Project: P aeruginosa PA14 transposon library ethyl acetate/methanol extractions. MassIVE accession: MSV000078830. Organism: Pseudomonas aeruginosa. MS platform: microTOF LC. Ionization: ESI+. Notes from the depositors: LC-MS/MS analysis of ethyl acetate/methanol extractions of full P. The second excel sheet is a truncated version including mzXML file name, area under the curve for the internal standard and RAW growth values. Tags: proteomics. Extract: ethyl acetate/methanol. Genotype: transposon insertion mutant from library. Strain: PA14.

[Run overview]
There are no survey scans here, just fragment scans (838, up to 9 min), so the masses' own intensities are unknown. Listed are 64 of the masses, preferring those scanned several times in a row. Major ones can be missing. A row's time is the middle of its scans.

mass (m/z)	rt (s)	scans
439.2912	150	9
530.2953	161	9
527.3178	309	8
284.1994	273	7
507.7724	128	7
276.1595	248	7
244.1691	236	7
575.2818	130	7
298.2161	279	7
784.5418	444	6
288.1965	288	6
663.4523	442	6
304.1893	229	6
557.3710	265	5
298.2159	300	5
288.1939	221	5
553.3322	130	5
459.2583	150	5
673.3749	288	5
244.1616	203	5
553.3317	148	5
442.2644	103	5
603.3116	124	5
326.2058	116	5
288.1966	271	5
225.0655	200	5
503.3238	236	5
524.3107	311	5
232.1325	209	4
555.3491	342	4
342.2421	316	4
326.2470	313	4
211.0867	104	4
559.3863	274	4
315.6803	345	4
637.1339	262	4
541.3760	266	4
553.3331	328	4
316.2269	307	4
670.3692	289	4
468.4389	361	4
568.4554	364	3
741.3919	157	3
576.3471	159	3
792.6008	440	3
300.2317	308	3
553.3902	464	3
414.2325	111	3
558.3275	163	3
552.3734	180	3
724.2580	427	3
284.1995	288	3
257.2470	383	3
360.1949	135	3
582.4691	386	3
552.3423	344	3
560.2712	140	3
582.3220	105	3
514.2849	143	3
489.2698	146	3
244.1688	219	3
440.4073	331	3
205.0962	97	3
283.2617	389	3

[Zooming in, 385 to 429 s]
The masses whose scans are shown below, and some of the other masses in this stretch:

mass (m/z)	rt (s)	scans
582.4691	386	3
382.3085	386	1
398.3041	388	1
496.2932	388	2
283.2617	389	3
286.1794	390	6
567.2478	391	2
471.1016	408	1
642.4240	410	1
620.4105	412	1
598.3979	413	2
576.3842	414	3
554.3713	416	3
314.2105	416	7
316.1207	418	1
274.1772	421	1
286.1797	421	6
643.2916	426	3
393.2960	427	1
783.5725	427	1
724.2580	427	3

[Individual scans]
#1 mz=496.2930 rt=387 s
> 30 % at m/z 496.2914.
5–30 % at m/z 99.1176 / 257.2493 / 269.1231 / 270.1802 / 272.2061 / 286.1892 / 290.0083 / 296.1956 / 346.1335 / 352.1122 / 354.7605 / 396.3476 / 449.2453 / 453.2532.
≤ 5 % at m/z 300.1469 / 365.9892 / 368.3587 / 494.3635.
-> Best ion formula, uncertain: C28H44NNaO3P+. This ion alone may not settle the call.

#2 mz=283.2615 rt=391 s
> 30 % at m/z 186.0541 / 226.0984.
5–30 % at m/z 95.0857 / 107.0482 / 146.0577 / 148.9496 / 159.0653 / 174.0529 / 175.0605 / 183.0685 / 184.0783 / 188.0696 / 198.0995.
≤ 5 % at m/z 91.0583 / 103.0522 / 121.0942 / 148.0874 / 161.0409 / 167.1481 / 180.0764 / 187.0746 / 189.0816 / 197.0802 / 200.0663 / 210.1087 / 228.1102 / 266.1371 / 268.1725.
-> Best ion formula, uncertain: C18H35O2+. This scan alone may not settle the call. Much of the strong signal is not assigned to this ion.

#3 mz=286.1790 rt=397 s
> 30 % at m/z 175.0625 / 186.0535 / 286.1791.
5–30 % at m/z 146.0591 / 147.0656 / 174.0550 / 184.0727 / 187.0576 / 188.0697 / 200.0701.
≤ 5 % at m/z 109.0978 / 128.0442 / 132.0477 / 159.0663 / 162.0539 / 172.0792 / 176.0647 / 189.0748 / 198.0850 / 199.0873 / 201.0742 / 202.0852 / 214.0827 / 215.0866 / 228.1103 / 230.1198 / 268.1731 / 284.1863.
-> Reads as calcium adduct ion (CaC15H29NNa+).

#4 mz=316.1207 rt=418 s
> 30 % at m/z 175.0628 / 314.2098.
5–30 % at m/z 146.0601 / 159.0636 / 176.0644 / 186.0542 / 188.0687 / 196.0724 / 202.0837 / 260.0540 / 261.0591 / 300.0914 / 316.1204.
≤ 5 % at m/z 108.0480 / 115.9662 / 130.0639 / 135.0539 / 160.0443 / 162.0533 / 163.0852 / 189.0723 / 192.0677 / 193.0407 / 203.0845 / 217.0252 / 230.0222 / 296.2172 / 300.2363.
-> The ion is C17H19ClN3O+. This scan alone may not settle the call. Much of the strong signal is not assigned to this ion.

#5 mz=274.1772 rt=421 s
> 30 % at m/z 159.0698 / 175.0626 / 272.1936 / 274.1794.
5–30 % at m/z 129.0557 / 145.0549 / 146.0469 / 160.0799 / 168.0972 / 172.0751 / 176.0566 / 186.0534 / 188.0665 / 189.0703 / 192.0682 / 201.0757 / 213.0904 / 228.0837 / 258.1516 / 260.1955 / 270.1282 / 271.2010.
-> Ion C17H24NO2+, likely [M+H]+ of C17H23NO2; structure open.

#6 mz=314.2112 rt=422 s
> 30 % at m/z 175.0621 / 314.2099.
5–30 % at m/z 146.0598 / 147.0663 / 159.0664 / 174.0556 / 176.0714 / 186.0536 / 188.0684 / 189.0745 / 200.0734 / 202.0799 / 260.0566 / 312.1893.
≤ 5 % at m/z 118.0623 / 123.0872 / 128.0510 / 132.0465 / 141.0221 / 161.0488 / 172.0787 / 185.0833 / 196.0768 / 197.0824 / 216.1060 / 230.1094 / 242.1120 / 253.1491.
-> Ion C20H28NO2+, likely [M+H]+ of C20H27NO2; structure open.
Peak formulas, by exact mass: 314.2099 precursor | 188.0684 C11H10NO2+ | 186.0536 C11H8NO2+ | 176.0714 C10H10NO2+ | 174.0556 C10H8NO2+ | 146.0598 C9H8NO+ | 128.0510 C9H6N+
Chance of each structure for C20H27NO2 [M+H]+: CCCCCCCCC=CCc1[nH]c2ccccc2c(=O)c1O (in silico), p=15% | 1-hydroxy-2-[(Z)-undec-4-enyl]quinolin-4-one, CCCCCCC=CCCCc1cc(=O)c2ccccc2n1O, p=4% | other, p=81%

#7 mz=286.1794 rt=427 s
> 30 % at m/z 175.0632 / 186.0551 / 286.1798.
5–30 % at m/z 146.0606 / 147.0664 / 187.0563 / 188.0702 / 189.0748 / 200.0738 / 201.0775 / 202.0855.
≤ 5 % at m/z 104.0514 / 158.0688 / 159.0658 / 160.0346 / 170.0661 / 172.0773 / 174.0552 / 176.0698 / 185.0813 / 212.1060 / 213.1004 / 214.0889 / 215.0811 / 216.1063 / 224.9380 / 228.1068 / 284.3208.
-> Reads as calcium adduct ion (CaC15H29NNa+).

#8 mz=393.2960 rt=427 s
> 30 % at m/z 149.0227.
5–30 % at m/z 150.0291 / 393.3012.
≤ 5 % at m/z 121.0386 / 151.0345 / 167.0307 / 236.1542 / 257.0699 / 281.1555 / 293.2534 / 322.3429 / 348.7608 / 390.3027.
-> Ion C22H42NaO4+, likely [M+Na]+ of C22H42O4; structure open.

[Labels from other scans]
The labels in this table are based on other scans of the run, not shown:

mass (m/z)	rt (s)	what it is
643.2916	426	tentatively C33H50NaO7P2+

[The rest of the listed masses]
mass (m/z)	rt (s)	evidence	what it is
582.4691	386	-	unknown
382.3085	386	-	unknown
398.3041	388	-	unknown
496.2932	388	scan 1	tentatively C28H44NNaO3P+
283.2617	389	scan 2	tentatively C18H35O2+ (the spectrum may be mixed)
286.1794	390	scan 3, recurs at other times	probably a calcium adduct ion (perhaps background, or a peak's tail)
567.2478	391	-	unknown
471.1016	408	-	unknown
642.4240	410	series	likely an ethoxylated polymer, one of a series 44.026 Da apart in neutral mass
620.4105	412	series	likely an ethoxylated polymer, one of a series 44.026 Da apart in neutral mass
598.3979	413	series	likely an ethoxylated polymer, one of a series 44.026 Da apart in neutral mass
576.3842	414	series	likely an ethoxylated polymer, one of a series 44.026 Da apart in neutral mass
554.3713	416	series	likely an ethoxylated polymer, one of a series 44.026 Da apart in neutral mass
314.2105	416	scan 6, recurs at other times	probably C20H27NO2 [M+H]+ (perhaps background, or a peak's tail)
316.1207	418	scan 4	probably C17H19ClN3O+ (the spectrum may be mixed)
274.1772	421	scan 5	probably C17H23NO2 [M+H]+
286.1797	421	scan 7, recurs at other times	probably a calcium adduct ion (perhaps background, or a peak's tail)
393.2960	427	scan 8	probably C22H42O4 [M+Na]+
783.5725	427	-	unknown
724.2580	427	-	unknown